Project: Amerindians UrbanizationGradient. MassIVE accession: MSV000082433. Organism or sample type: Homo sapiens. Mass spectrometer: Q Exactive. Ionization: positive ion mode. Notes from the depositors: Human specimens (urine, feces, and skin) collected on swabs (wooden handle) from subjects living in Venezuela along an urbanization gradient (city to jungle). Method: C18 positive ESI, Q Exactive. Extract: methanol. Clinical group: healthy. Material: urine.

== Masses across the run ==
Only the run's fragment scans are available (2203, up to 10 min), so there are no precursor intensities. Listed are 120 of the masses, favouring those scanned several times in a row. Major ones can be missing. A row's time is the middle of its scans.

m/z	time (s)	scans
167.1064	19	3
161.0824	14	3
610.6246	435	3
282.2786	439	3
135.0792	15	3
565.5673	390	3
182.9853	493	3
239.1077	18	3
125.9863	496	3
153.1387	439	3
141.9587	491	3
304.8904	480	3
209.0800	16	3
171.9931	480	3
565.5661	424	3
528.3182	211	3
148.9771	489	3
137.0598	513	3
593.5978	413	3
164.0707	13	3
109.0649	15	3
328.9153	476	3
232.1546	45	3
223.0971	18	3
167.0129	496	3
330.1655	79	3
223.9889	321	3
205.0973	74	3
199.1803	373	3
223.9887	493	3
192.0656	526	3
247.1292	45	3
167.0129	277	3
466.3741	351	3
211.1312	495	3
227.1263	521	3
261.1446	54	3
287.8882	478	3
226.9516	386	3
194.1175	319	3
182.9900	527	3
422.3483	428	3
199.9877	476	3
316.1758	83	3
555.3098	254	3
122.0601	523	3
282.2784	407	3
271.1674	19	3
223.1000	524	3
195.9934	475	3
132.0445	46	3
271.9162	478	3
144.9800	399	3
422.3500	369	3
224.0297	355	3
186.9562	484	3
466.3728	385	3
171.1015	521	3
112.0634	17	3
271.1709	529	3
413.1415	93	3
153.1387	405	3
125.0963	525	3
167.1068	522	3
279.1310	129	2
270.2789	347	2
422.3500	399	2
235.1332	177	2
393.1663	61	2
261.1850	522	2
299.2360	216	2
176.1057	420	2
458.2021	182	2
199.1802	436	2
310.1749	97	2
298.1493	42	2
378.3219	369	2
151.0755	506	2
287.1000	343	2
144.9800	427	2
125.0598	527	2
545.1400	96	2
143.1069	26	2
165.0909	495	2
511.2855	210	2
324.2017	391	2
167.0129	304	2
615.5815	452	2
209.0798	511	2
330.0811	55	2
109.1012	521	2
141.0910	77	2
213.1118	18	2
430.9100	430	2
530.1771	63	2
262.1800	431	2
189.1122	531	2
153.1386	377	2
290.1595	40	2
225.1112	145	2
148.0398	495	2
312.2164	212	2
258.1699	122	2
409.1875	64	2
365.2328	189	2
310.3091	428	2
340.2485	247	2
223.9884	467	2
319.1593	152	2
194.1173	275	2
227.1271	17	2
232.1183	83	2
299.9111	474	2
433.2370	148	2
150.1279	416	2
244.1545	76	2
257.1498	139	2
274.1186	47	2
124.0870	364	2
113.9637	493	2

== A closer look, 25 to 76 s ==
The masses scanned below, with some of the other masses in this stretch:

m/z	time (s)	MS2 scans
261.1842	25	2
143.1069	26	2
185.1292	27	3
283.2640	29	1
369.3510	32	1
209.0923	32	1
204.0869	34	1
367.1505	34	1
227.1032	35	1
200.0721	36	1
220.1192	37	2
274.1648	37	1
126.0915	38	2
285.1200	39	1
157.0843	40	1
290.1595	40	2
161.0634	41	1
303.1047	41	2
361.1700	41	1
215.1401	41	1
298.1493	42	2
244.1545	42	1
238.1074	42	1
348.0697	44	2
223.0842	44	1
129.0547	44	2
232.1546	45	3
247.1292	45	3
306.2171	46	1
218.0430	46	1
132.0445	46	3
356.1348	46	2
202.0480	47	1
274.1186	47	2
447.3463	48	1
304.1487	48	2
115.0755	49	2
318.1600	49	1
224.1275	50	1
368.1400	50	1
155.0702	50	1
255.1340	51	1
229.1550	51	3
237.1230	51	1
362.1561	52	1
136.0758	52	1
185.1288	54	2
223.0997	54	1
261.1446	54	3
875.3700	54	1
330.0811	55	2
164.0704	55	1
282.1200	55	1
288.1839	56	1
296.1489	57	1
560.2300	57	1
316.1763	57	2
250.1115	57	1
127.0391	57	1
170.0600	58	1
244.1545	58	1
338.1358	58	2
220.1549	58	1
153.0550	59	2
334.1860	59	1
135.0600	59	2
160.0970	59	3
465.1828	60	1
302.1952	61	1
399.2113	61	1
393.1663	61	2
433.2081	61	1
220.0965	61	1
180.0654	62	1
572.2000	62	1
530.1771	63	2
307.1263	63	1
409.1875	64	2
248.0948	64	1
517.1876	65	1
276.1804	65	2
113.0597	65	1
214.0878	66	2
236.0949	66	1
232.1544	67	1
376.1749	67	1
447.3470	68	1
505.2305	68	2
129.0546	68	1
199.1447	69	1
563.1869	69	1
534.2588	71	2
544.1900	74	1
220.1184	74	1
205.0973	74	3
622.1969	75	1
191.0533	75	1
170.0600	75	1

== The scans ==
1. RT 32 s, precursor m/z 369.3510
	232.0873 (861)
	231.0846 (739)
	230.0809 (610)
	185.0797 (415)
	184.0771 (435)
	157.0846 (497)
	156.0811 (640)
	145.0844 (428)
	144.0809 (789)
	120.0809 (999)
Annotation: Low-mass fragments fit 156.0811 C11H10N+, 144.0809 C10H10N+, 120.0809 C8H10N+.

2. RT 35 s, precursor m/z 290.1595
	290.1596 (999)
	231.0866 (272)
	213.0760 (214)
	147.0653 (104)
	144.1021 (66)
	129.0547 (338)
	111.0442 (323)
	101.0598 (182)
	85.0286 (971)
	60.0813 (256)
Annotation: Lipid CAR 6:1;O2 (C13H23NO6, [M+H]+), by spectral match.
Peak formulas, by exact mass:
290.1596 = C13H24NO6+ (precursor)
231.0866 = C10H15O6+ loss of C3H9N
213.0760 = C10H13O5+
144.1021 = C7H14NO2+
129.0547 = C6H9O3+
111.0442 = C6H7O2+
101.0598 = C5H9O2+
85.0286 = C4H5O2+
60.0813 = C3H10N+

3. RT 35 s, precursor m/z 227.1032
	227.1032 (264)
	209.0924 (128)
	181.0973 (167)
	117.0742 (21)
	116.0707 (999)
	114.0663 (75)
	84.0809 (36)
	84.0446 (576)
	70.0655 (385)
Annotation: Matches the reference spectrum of PyroGlu-Pro. Formula C10H14N2O4, ion [M+H]+, structure O=C1CCC(C(=O)N2CCCC2C(=O)O)N1. (Organic acids and derivatives / Carboxylic acids and derivatives).
Peak formulas, by exact mass:
227.1032 = C10H15N2O4+ (precursor)
209.0924 = C10H13N2O3+ loss of H2O
181.0973 = C9H13N2O2+ loss of CH2O2
116.0707 = C5H10NO2+
84.0809 = C5H10N+
84.0446 = C4H6NO+ from *C1CCC(=O)N1
70.0655 = C4H8N+ pyrrolinium (proline/pyrrolidine immonium)

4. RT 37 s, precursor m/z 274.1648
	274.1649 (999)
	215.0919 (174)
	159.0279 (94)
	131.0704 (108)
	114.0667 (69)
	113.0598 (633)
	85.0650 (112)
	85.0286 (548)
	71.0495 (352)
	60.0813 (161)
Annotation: acylcarnitine; CAR 6:1;O; C13H23NO5; [M+H]+.
Peak formulas, by exact mass:
274.1649 = C13H24NO5+ (precursor)
215.0919 = C10H15O5+ loss of C3H9N
131.0704 = C6H11O3+
113.0598 = C6H9O2+
85.0650 = C5H9O+
85.0286 = C4H5O2+
71.0495 = C4H7O+
60.0813 = C3H10N+

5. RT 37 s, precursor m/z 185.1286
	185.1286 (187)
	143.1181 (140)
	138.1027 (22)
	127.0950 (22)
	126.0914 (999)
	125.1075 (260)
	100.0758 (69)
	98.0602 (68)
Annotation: Ion formula C9H17N2O2+; adduct and structure open. Estimated probability 1.00. Likely class: Pyrrolidines.
Peak formulas, by exact mass:
185.1286 = C9H17N2O2+ (precursor)
143.1181 = C7H15N2O+ loss of C2H2O
126.0914 = C7H12NO+ loss of C2H5NO
125.1075 = C7H13N2+ loss of C2H4O2
100.0758 = C5H10NO+ loss of C4H7NO
98.0602 = C5H8NO+ loss of C4H9NO

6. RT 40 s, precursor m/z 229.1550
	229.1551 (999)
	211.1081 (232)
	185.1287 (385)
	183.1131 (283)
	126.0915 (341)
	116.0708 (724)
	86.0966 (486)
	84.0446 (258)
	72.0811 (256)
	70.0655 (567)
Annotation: Ion C11H21N2O3+, likely [M+H]+ of C11H20N2O3; structure open. Estimated probability 0.93. Likely class: Carboxylic acids and derivatives.
Peak formulas, by exact mass:
229.1551 = C11H21N2O3+ (precursor)
185.1287 = C9H17N2O2+ loss of C2H4O
183.1131 = C9H15N2O2+ loss of C2H6O
126.0915 = C7H12NO+
116.0708 = C5H10NO2+
86.0966 = C5H12N+
84.0446 = C4H6NO+
72.0811 = C4H10N+
70.0655 = C4H8N+

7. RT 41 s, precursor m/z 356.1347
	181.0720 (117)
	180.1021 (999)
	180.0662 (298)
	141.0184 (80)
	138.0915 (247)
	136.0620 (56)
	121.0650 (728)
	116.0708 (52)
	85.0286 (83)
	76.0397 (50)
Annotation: Ion C16H22NO8+, likely [M+H]+ of C16H21NO8; structure open. Estimated probability 0.97. Likely class: Organooxygen compounds.
Peak formulas, by exact mass:
180.1021 = C10H14NO2+
180.0662 = C9H10NO3+
141.0184 = C6H5O4+
138.0915 = C8H12NO+
121.0650 = C8H9O+
116.0708 = C5H10NO2+
85.0286 = C4H5O2+
76.0397 = C2H6NO2+
Candidates for C16H21NO8 [M+H]+, with the chance of each:
CC(=O)NCCc1ccc(OC2OC(C(=O)O)C(O)C(O)C2O)cc1 (in silico), p=0.21
none of these, p=0.79

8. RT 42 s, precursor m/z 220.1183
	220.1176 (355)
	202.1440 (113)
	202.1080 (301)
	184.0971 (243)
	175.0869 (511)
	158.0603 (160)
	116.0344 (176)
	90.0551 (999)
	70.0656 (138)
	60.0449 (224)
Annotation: pantothenic acid, CC(C)(CO)C(O)C(=O)NCCC(=O)O; C9H17NO5, [M+H]+. No standard was run. Estimated probability 0.92.
Peak formulas, by exact mass:
220.1176 = C9H18NO5+ (precursor)
202.1080 = C9H16NO4+ loss of H2O
184.0971 = C9H14NO3+ loss of 2 H2O
116.0344 = C4H6NO3+ from *C(=O)NCCC(=O)O
90.0551 = C3H8NO2+
70.0656 = C4H8N+
60.0449 = C2H6NO+
Candidates for C9H17NO5 [M+H]+, with the chance of each:
pantothenic acid, CC(C)(CO)C(O)C(=O)NCCC(=O)O, p=0.92
none of these, p=0.08

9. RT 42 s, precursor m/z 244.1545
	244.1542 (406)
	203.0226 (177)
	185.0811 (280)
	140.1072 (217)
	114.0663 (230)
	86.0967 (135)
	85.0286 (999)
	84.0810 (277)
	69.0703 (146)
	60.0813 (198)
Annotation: CAR 5:1, C12H21NO4, [M+H]+; acylcarnitine by its class-specific fragments.
Peak formulas, by exact mass:
244.1542 = C12H22NO4+ (precursor)
185.0811 = C9H13O4+ loss of C3H9N
140.1072 = C8H14NO+
86.0967 = C5H12N+
85.0286 = C4H5O2+
84.0810 = C5H10N+
69.0703 = C5H9+
60.0813 = C3H10N+

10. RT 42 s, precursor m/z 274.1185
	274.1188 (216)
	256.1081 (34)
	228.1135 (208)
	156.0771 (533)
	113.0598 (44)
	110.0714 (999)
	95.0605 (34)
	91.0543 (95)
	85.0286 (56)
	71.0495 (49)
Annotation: [M+H]+ of C14H15N3O3; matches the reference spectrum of O=C(Cc1ccccc1)NC(Cc1cnc[nH]1)C(=O)O.
Peak formulas, by exact mass:
274.1188 = C14H16N3O3+ (precursor)
256.1081 = C14H14N3O2+ loss of H2O
228.1135 = C13H14N3O+ loss of CH2O2
156.0771 = C6H10N3O2+ from *NC(Cc1cnc[nH]1)C(=O)O
110.0714 = C5H8N3+ histidine immonium
95.0605 = C5H7N2+
91.0543 = C7H7+ benzyl/tropylium

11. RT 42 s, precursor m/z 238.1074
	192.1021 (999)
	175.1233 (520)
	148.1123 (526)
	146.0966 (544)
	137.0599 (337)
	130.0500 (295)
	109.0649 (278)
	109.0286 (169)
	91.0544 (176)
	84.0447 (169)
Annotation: Ion C12H16NO4+, likely [M+H]+ of C12H15NO4; structure open. Estimated probability 0.93.
Peak formulas, by exact mass:
192.1021 = C11H14NO2+ loss of CH2O2
148.1123 = C10H14N+ loss of C2H2O4
146.0966 = C10H12N+ loss of C2H4O4
137.0599 = C8H9O2+
130.0500 = C5H8NO3+
109.0649 = C7H9O+
109.0286 = C6H5O2+
91.0544 = C7H7+
84.0447 = C4H6NO+

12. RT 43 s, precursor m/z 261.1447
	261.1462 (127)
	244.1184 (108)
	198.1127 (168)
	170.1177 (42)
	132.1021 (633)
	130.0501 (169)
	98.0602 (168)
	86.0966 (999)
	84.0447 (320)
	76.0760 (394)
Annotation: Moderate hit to gamma-Glutamylleucine, CC(C)CC(N=C(O)CCC(N)C(=O)O)C(=O)O; C11H20N2O5 as [M+H]+. The formula is firmer than the structure.
Peak formulas, by exact mass:
261.1462 = C11H21N2O5+ (precursor)
244.1184 = C11H18NO5+ loss of NH3
198.1127 = C10H16NO3+ loss of CH5NO2
170.1177 = C9H16NO2+ loss of C2H5NO3
132.1021 = C6H14NO2+
130.0501 = C5H8NO3+
86.0966 = C5H12N+
84.0447 = C4H6NO+

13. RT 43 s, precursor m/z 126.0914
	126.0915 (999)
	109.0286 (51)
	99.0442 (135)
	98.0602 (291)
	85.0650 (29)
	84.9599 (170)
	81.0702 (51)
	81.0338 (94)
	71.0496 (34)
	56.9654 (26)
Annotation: Ion formula C7H12NO+; adduct and structure open. Estimated probability 0.95.
Peak formulas, by exact mass:
126.0915 = C7H12NO+ (precursor)
98.0602 = C5H8NO+ loss of C2H4
85.0650 = C5H9O+ loss of C2H3N
81.0702 = C6H9+ loss of CH3NO
81.0338 = C5H5O+ loss of C2H7N
71.0496 = C4H7O+ loss of C3H5N

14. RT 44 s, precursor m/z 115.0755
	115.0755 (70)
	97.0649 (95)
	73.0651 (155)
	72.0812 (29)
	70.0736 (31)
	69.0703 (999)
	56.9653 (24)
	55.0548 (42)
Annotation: Ion formula C6H11O2+; adduct and structure open. Estimated probability 1.00. Likely class: Lactones.
Peak formulas, by exact mass:
115.0755 = C6H11O2+ (precursor)
97.0649 = C6H9O+ loss of H2O
73.0651 = C4H9O+ loss of C2H2O
69.0703 = C5H9+ loss of CH2O2
55.0548 = C4H7+ loss of C2H4O2

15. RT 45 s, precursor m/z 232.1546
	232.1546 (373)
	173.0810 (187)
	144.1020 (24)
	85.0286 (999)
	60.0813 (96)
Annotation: C11H22NO4, seen as [M]+: CAR 4:0.
Peak formulas, by exact mass:
232.1546 = C11H22NO4+ (precursor)
173.0810 = C8H13O4+ loss of C3H9N
144.1020 = C7H14NO2+ loss of C4H8O2
85.0286 = C4H5O2+
60.0813 = C3H10N+

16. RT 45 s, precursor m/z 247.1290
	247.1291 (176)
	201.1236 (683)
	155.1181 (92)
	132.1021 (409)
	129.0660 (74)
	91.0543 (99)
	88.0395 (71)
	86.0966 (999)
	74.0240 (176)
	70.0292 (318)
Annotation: Ion C10H19N2O5+, likely [M+H]+ of C10H18N2O5; structure open. Estimated probability 0.98.
Peak formulas, by exact mass:
247.1291 = C10H19N2O5+ (precursor)
201.1236 = C9H17N2O3+ loss of CH2O2
155.1181 = C8H15N2O+ loss of C2H4O4
132.1021 = C6H14NO2+
129.0660 = C5H9N2O2+
91.0543 = C7H7+
88.0395 = C3H6NO2+
86.0966 = C5H12N+
74.0240 = C2H4NO2+
70.0292 = C3H4NO+
Candidates for C10H18N2O5 [M+H]+, with the chance of each:
beta-Aspartylleucine, CC(C)CC(NC(=O)CC(N)C(=O)O)C(=O)O, p=0.43
Asp-Ile, CCC(C)C(NC(=O)C(N)CC(=O)O)C(=O)O, p=0.03
none of these, p=0.54

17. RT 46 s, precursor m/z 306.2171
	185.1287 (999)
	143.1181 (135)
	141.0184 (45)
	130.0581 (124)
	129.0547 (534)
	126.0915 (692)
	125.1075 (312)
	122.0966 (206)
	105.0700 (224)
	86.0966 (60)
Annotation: Low-mass fragments fit 143.1181 C7H15N2O+, 126.0915 C7H12NO+, 125.1075 C7H13N2+, 122.0966 C8H12N+, 105.0700 C8H9+, 86.0966 C5H12N+.

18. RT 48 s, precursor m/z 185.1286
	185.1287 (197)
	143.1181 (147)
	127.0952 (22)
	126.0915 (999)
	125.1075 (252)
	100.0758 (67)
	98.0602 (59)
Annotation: Ion formula C9H17N2O2+; adduct and structure open. Estimated probability 1.00. Likely class: Pyrrolidines.
Peak formulas, by exact mass:
185.1287 = C9H17N2O2+ (precursor)
143.1181 = C7H15N2O+ loss of C2H2O
126.0915 = C7H12NO+ loss of C2H5NO
125.1075 = C7H13N2+ loss of C2H4O2
100.0758 = C5H10NO+ loss of C4H7NO
98.0602 = C5H8NO+ loss of C4H9NO

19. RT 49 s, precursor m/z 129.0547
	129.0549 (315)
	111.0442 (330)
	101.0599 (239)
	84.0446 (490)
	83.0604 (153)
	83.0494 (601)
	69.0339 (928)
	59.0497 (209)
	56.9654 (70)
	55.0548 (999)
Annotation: Ion formula C6H9O3+; adduct and structure open. May be an in-source fragment. Estimated probability 1.00.
Peak formulas, by exact mass:
129.0549 = C6H9O3+ (precursor)
111.0442 = C6H7O2+ loss of H2O
101.0599 = C5H9O2+ loss of CO
83.0494 = C5H7O+ loss of CH2O2
69.0339 = C4H5O+ loss of C2H4O2
59.0497 = C3H7O+ loss of C3H2O2
55.0548 = C4H7+ loss of C2H2O3

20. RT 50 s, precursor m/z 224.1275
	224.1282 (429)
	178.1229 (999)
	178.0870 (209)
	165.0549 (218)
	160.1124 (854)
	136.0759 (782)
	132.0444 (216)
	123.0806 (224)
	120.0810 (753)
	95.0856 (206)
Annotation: Ion formula C12H18NO3+; adduct and structure open. Estimated probability 1.00. Likely class: Carboxylic acids and derivatives.
Peak formulas, by exact mass:
224.1282 = C12H18NO3+ (precursor)
178.1229 = C11H16NO+ loss of CH2O2
178.0870 = C10H12NO2+ loss of C2H6O
165.0549 = C9H9O3+ loss of C3H9N
160.1124 = C11H14N+ loss of CH2O2 + H2O
136.0759 = C8H10NO+ loss of C4H8O2
123.0806 = C8H11O+
120.0810 = C8H10N+
95.0856 = C7H11+

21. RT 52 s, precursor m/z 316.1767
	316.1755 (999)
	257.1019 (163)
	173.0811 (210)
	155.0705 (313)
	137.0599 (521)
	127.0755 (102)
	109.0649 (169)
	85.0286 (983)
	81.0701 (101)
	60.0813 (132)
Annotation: Level 3: CAR 8:2;O2 | C15H25NO6 | [M+H]+.
Peak formulas, by exact mass:
316.1755 = C15H26NO6+ (precursor)
257.1019 = C12H17O6+ loss of C3H9N
173.0811 = C8H13O4+
155.0705 = C8H11O3+
137.0599 = C8H9O2+
127.0755 = C7H11O2+
109.0649 = C7H9O+
85.0286 = C4H5O2+
81.0701 = C6H9+
60.0813 = C3H10N+

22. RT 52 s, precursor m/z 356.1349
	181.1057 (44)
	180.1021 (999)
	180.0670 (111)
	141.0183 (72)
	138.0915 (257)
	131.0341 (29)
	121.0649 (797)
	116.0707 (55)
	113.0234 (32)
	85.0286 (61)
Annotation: Ion C16H22NO8+, likely [M+H]+ of C16H21NO8; structure open. Estimated probability 1.00. Likely class: Organooxygen compounds.
Peak formulas, by exact mass:
180.1021 = C10H14NO2+
141.0183 = C6H5O4+
138.0915 = C8H12NO+
121.0649 = C8H9O+
116.0707 = C5H10NO2+
85.0286 = C4H5O2+
Candidates for C16H21NO8 [M+H]+, with the chance of each:
CC(=O)NCCc1ccc(OC2OC(C(=O)O)C(O)C(O)C2O)cc1 (in silico), p=0.21
none of these, p=0.79

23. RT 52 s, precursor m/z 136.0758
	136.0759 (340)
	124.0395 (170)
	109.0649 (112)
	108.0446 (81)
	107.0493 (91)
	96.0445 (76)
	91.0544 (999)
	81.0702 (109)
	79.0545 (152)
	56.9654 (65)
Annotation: Ion formula C8H10NO+; adduct and structure open. Estimated probability 1.00.
Peak formulas, by exact mass:
136.0759 = C8H10NO+ (precursor)
109.0649 = C7H9O+ loss of HCN
108.0446 = C6H6NO+ loss of C2H4
107.0493 = C7H7O+ loss of CH3N
96.0445 = C5H6NO+ loss of C3H4
91.0544 = C7H7+ loss of CH3NO
81.0702 = C6H9+ loss of C2HNO
79.0545 = C6H7+ loss of C2H3NO

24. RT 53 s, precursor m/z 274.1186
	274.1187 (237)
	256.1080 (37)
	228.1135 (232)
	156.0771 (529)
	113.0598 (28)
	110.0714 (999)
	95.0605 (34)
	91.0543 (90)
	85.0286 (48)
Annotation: C14H15N3O3, [M+H]+, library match (level 2). SMILES O=C(Cc1ccccc1)NC(Cc1cnc[nH]1)C(=O)O.
Peak formulas, by exact mass:
274.1187 = C14H16N3O3+ (precursor)
256.1080 = C14H14N3O2+ loss of H2O
228.1135 = C13H14N3O+ loss of CH2O2
156.0771 = C6H10N3O2+ from *NC(Cc1cnc[nH]1)C(=O)O
110.0714 = C5H8N3+ histidine immonium
95.0605 = C5H7N2+
91.0543 = C7H7+ benzyl/tropylium

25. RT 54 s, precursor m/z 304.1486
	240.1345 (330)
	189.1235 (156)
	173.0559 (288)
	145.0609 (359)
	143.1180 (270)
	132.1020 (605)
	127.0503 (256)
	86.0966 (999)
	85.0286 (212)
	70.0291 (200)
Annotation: Ion C12H22N3O6+, likely [M+H]+ of C12H21N3O6; structure open. Estimated probability 0.97. Likely class: Polypeptides.
Peak formulas, by exact mass:
240.1345 = C11H18N3O3+ loss of CH2O2 + H2O
189.1235 = C8H17N2O3+
173.0559 = C6H9N2O4+
145.0609 = C5H9N2O3+
143.1180 = C7H15N2O+
132.1020 = C6H14NO2+
127.0503 = C5H7N2O2+
86.0966 = C5H12N+
85.0286 = C4H5O2+
70.0291 = C3H4NO+
Candidates for C12H21N3O6 [M+H]+, with the chance of each:
Asp-Gly-Leu, CC(C)CC(NC(=O)CNC(=O)C(N)CC(=O)O)C(=O)O, p=0.16
Asp-Gly-Ile, CCC(C)C(NC(=O)CNC(=O)C(N)CC(=O)O)C(=O)O, p=0.09
none of these, p=0.75

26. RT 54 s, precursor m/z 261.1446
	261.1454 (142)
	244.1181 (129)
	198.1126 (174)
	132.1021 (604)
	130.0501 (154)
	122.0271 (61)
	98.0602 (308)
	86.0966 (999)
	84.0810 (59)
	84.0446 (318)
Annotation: Level 3: C11H20N2O5 | [M+H]+ | gamma-Glutamylleucine or isomer | CC(C)CC(N=C(O)CCC(N)C(=O)O)C(=O)O.
Peak formulas, by exact mass:
261.1454 = C11H21N2O5+ (precursor)
244.1181 = C11H18NO5+ loss of NH3
198.1126 = C10H16NO3+ loss of CH5NO2
132.1021 = C6H14NO2+
130.0501 = C5H8NO3+
86.0966 = C5H12N+
84.0446 = C4H6NO+

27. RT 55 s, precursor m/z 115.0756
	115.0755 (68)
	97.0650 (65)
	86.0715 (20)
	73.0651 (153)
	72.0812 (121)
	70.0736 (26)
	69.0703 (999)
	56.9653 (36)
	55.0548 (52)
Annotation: Ion C6H11O2+, likely [M+H]+ of C6H10O2; structure open. Estimated probability 0.98. Likely class: Lactones.
Peak formulas, by exact mass:
115.0755 = C6H11O2+ (precursor)
97.0650 = C6H9O+ loss of H2O
73.0651 = C4H9O+ loss of C2H2O
69.0703 = C5H9+ loss of CH2O2
55.0548 = C4H7+ loss of C2H4O2
Candidates for C6H10O2 [M+H]+, with the chance of each:
Caprolactone, O=C1CCCCCO1, p=0.27
5-Hexanolide, CC1CCCC(=O)O1, p=0.05
Gamma-Caprolactone, CCC1CCC(=O)O1, p=0.04
none of these, p=0.64

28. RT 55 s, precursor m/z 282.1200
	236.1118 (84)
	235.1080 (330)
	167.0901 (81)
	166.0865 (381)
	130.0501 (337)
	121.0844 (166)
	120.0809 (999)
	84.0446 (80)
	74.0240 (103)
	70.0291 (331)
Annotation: Ion C11H16N5O4+, likely [M+H]+ of C11H15N5O4; structure open. Estimated probability 0.76.
Peak formulas, by exact mass:
166.0865 = C9H12NO2+
130.0501 = C5H8NO3+
120.0809 = C8H10N+
84.0446 = C4H6NO+
74.0240 = C2H4NO2+
70.0291 = C3H4NO+

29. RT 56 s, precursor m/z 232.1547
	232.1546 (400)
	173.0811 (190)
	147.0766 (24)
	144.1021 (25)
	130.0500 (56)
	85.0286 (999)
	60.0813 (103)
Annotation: CAR 4:0, C11H21NO4, [M+H]+; acylcarnitine by its class-specific fragments.
Peak formulas, by exact mass:
232.1546 = C11H22NO4+ (precursor)
173.0811 = C8H13O4+ loss of C3H9N
130.0500 = C5H8NO3+
85.0286 = C4H5O2+
60.0813 = C3H10N+

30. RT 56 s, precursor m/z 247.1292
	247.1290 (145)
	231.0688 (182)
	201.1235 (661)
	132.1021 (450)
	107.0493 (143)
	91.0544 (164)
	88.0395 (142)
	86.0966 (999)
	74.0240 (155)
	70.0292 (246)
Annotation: Ion C10H19N2O5+, likely [M+H]+ of C10H18N2O5; structure open. Estimated probability 0.94.
Peak formulas, by exact mass:
247.1290 = C10H19N2O5+ (precursor)
201.1235 = C9H17N2O3+ loss of CH2O2
132.1021 = C6H14NO2+
107.0493 = C7H7O+
91.0544 = C7H7+
88.0395 = C3H6NO2+
86.0966 = C5H12N+
74.0240 = C2H4NO2+
70.0292 = C3H4NO+
Candidates for C10H18N2O5 [M+H]+, with the chance of each:
beta-Aspartylleucine, CC(C)CC(NC(=O)CC(N)C(=O)O)C(=O)O, p=0.43
Asp-Ile, CCC(C)C(NC(=O)C(N)CC(=O)O)C(=O)O, p=0.03
none of these, p=0.54

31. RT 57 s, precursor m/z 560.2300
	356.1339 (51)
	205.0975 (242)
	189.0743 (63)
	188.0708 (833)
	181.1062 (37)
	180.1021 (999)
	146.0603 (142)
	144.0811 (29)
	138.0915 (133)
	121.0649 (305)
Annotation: Low-mass fragments fit 138.0915 C8H12NO+, 121.0649 C8H9O+.

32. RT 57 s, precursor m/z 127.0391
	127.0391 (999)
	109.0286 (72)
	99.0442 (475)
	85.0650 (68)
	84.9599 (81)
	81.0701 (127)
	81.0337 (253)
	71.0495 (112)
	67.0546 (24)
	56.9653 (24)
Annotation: Ion formula C6H7O3+; adduct and structure open. Estimated probability 1.00.
Peak formulas, by exact mass:
127.0391 = C6H7O3+ (precursor)
109.0286 = C6H5O2+ loss of H2O
99.0442 = C5H7O2+ loss of CO
81.0337 = C5H5O+ loss of CH2O2
71.0495 = C4H7O+ loss of C2O2

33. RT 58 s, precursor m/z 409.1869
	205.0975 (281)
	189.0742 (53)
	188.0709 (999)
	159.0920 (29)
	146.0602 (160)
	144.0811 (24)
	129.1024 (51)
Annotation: Ion formula C22H25N4O4+; adduct and structure open. Estimated probability 0.99. Likely class: Indoles and derivatives.
Peak formulas, by exact mass:
205.0975 = C11H13N2O2+
188.0709 = C11H10NO2+
146.0602 = C9H8NO+
129.1024 = C6H13N2O+

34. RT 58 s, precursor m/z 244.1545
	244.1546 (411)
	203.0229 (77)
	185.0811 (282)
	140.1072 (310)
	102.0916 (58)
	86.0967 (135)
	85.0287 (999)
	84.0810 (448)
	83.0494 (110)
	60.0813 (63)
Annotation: CAR 5:1, C12H21NO4, [M+H]+; acylcarnitine by its class-specific fragments.
Peak formulas, by exact mass:
244.1546 = C12H22NO4+ (precursor)
185.0811 = C9H13O4+ loss of C3H9N
140.1072 = C8H14NO+
102.0916 = C5H12NO+
86.0967 = C5H12N+
85.0287 = C4H5O2+
84.0810 = C5H10N+
83.0494 = C5H7O+
60.0813 = C3H10N+

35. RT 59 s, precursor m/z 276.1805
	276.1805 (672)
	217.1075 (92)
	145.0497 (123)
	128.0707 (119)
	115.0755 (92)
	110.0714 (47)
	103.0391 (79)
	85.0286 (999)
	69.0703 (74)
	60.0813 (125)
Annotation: Lipid: CAR 6:0;O (C13H25NO5, [M+H]+).
Peak formulas, by exact mass:
276.1805 = C13H26NO5+ (precursor)
217.1075 = C10H17O5+ loss of C3H9N
145.0497 = C6H9O4+
128.0707 = C6H10NO2+
115.0755 = C6H11O2+
103.0391 = C4H7O3+
85.0286 = C4H5O2+
69.0703 = C5H9+
60.0813 = C3H10N+

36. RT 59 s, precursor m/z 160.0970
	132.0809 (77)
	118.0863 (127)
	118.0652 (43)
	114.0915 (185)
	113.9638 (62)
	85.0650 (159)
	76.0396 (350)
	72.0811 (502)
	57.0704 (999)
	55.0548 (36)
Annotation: Ion C7H14NO3+, likely [M+H]+ of C7H13NO3; structure open. Estimated probability 0.99. Likely class: Carboxylic acids and derivatives.
Peak formulas, by exact mass:
118.0863 = C5H12NO2+ loss of C2H2O
114.0915 = C6H12NO+ loss of CH2O2
85.0650 = C5H9O+ loss of C2H5NO2
76.0396 = C2H6NO2+ loss of C5H8O
72.0811 = C4H10N+ loss of C3H4O3
57.0704 = C4H9+
Candidates for C7H13NO3 [M+H]+, with the chance of each:
Gly-C5:0, CCCCC(=O)NCC(=O)O, p=0.18
Isovalerylglycine, CC(C)CC(=O)NCC(=O)O, p=0.08
none of these, p=0.74

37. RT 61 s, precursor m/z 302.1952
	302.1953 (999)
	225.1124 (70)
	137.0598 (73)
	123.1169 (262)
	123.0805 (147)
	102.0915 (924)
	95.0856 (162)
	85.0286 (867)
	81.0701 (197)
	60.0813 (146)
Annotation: Fragments are those of a acylcarnitine. Mass fits CAR 8:1;O, C15H27NO5, as [M+H]+.
Peak formulas, by exact mass:
302.1953 = C15H28NO5+ (precursor)
225.1124 = C12H17O4+
137.0598 = C8H9O2+
123.1169 = C9H15+
123.0805 = C8H11O+
102.0915 = C5H12NO+
95.0856 = C7H11+
85.0286 = C4H5O2+
81.0701 = C6H9+
60.0813 = C3H10N+

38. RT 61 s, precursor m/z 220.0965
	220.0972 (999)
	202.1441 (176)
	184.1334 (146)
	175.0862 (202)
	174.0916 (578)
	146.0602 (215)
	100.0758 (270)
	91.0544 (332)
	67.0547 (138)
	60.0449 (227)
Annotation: Ion formula C12H14NO3+; adduct and structure open. Estimated probability 0.97.
Peak formulas, by exact mass:
220.0972 = C12H14NO3+ (precursor)
174.0916 = C11H12NO+ loss of CH2O2
146.0602 = C9H8NO+ loss of C3H6O2
100.0758 = C5H10NO+
91.0544 = C7H7+
67.0547 = C5H7+
60.0449 = C2H6NO+

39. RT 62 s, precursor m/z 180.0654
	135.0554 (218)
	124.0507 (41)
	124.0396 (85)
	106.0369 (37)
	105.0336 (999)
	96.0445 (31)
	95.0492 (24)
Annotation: Ion formula C9H10NO3+; adduct and structure open. Estimated probability 1.00. Likely class: Benzene and substituted derivatives.
Peak formulas, by exact mass:
124.0396 = C6H6NO2+ loss of C3H4O
105.0336 = C7H5O+ loss of C2H5NO2

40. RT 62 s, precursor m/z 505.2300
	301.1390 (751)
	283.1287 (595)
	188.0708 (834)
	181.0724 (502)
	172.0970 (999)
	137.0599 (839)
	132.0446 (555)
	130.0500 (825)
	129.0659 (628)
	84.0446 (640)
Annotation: Ion C24H33N4O8+, likely [M+H]+ of C24H32N4O8; structure open. Estimated probability 0.96.
Peak formulas, by exact mass:
301.1390 = C13H21N2O6+
283.1287 = C13H19N2O5+
188.0708 = C11H10NO2+
181.0724 = C7H9N4O2+
172.0970 = C8H14NO3+
137.0599 = C8H9O2+
132.0446 = C8H6NO+
130.0500 = C5H8NO3+
129.0659 = C5H9N2O2+
84.0446 = C4H6NO+

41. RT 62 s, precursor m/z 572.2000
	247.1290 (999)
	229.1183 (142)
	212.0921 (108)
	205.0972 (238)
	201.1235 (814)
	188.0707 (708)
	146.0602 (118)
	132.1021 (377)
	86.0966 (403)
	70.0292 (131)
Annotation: Low-mass fragments fit 132.1021 C6H14NO2+, 86.0966 C5H12N+, 70.0292 C3H4NO+. Ranked ion formulas (unconfirmed): C24H35N3O11P+, score 0.17.

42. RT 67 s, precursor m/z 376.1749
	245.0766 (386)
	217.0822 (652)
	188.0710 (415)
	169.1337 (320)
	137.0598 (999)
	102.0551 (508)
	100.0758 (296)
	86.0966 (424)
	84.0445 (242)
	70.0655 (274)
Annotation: Low-mass fragments fit 169.1337 C9H17N2O+, 102.0551 C4H8NO2+, 100.0758 C5H10NO+, 86.0966 C5H12N+, 84.0445 C4H6NO+, 70.0655 C4H8N+.

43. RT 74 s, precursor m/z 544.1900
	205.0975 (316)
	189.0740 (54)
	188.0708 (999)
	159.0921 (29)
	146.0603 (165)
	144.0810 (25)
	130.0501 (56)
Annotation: Low-mass fragments fit 130.0501 C5H8NO3+. Ranked ion formulas (unconfirmed): C30H30N3O5S+, score 0.09.

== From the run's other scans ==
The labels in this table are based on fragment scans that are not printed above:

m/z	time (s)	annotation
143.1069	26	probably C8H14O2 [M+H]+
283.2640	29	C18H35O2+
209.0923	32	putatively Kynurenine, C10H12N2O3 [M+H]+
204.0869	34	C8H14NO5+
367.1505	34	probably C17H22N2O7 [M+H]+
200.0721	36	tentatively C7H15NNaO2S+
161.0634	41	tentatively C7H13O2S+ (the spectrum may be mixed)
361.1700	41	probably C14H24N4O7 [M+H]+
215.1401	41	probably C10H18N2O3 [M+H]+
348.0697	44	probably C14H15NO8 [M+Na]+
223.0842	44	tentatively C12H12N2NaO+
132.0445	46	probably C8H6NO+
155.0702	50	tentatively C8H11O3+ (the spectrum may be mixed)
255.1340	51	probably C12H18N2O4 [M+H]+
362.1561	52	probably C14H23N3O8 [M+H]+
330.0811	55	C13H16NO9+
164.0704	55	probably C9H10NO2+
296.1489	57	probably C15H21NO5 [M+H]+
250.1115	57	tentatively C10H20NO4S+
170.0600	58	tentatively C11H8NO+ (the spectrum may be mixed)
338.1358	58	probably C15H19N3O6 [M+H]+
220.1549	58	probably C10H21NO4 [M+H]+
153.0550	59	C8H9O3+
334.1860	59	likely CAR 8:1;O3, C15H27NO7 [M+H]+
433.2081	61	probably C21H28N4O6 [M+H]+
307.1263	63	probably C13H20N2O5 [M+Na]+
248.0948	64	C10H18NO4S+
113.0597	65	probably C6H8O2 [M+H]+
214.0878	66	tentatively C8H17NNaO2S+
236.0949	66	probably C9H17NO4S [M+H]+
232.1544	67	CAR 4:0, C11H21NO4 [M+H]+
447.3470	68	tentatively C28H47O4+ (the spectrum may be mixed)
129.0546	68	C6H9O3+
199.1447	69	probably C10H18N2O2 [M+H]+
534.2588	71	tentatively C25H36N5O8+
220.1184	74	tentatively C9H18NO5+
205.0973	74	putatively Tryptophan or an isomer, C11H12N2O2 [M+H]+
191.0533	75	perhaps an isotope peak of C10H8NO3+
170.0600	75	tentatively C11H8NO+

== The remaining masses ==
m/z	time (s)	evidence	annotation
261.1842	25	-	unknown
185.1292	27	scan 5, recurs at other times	C9H17N2O2+ (perhaps background, or a peak's tail)
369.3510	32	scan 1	unknown
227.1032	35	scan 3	putatively PyroGlu-Pro, C10H14N2O4 [M+H]+
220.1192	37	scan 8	pantothenic acid, C9H17NO5 [M+H]+
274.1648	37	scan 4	CAR 6:1;O, C13H23NO5 [M+H]+
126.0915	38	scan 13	C7H12NO+
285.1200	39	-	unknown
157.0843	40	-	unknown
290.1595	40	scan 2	putatively CAR 6:1;O2, C13H23NO6 [M+H]+
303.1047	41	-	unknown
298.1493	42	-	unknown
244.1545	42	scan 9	CAR 5:1, C12H21NO4 [M+H]+
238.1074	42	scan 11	probably C12H15NO4 [M+H]+
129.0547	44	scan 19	C6H9O3+
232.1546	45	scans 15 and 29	putatively CAR 4:0, C11H22NO4 [M]+
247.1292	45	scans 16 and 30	probably C10H18N2O5 [M+H]+
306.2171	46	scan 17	unknown
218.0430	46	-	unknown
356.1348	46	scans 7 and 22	probably C16H21NO8 [M+H]+
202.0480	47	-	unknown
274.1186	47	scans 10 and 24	putatively O=C(Cc1ccccc1)NC(Cc1cnc[nH]1)C(=O)O, C14H15N3O3 [M+H]+
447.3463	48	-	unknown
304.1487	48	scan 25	probably C12H21N3O6 [M+H]+
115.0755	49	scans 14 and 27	probably C6H10O2 [M+H]+
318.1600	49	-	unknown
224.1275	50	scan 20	C12H18NO3+
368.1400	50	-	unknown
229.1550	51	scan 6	probably C11H20N2O3 [M+H]+
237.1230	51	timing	probably [M+H-H2O]+ of the molecule that gives 255.1340 (C12H18N2O4)
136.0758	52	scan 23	C8H10NO+
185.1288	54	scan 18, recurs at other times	C9H17N2O2+ (perhaps background, or a peak's tail)
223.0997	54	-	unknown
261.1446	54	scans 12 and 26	tentatively gamma-Glutamylleucine or an isomer, C11H20N2O5 [M+H]+
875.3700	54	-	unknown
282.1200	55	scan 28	probably C11H15N5O4 [M+H]+
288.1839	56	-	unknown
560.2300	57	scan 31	unknown
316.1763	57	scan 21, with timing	CAR 8:2;O2, C15H25NO6 [M+H]+, though it may just be [M+H-H2O]+ of the molecule that gives 334.1860 (likely CAR 8:1;O3)
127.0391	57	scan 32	C6H7O3+
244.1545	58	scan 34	CAR 5:1, C12H21NO4 [M+H]+
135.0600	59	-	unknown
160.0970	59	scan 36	probably C7H13NO3 [M+H]+
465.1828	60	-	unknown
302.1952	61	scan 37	CAR 8:1;O, C15H27NO5 [M+H]+
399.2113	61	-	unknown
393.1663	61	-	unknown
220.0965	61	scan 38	C12H14NO3+
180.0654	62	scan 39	C9H10NO3+
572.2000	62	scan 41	unknown
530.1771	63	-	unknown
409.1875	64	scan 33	C22H25N4O4+
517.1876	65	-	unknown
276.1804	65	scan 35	CAR 6:0;O, C13H25NO5 [M+H]+
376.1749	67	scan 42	unknown
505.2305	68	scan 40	probably C24H32N4O8 [M+H]+
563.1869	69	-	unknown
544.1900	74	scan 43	unknown
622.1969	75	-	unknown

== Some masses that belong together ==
- At 51 s, 2 masses probably come from one molecule, C12H18N2O4: 255.1340 [M+H]+ and 237.1230 [M+H-H2O]+.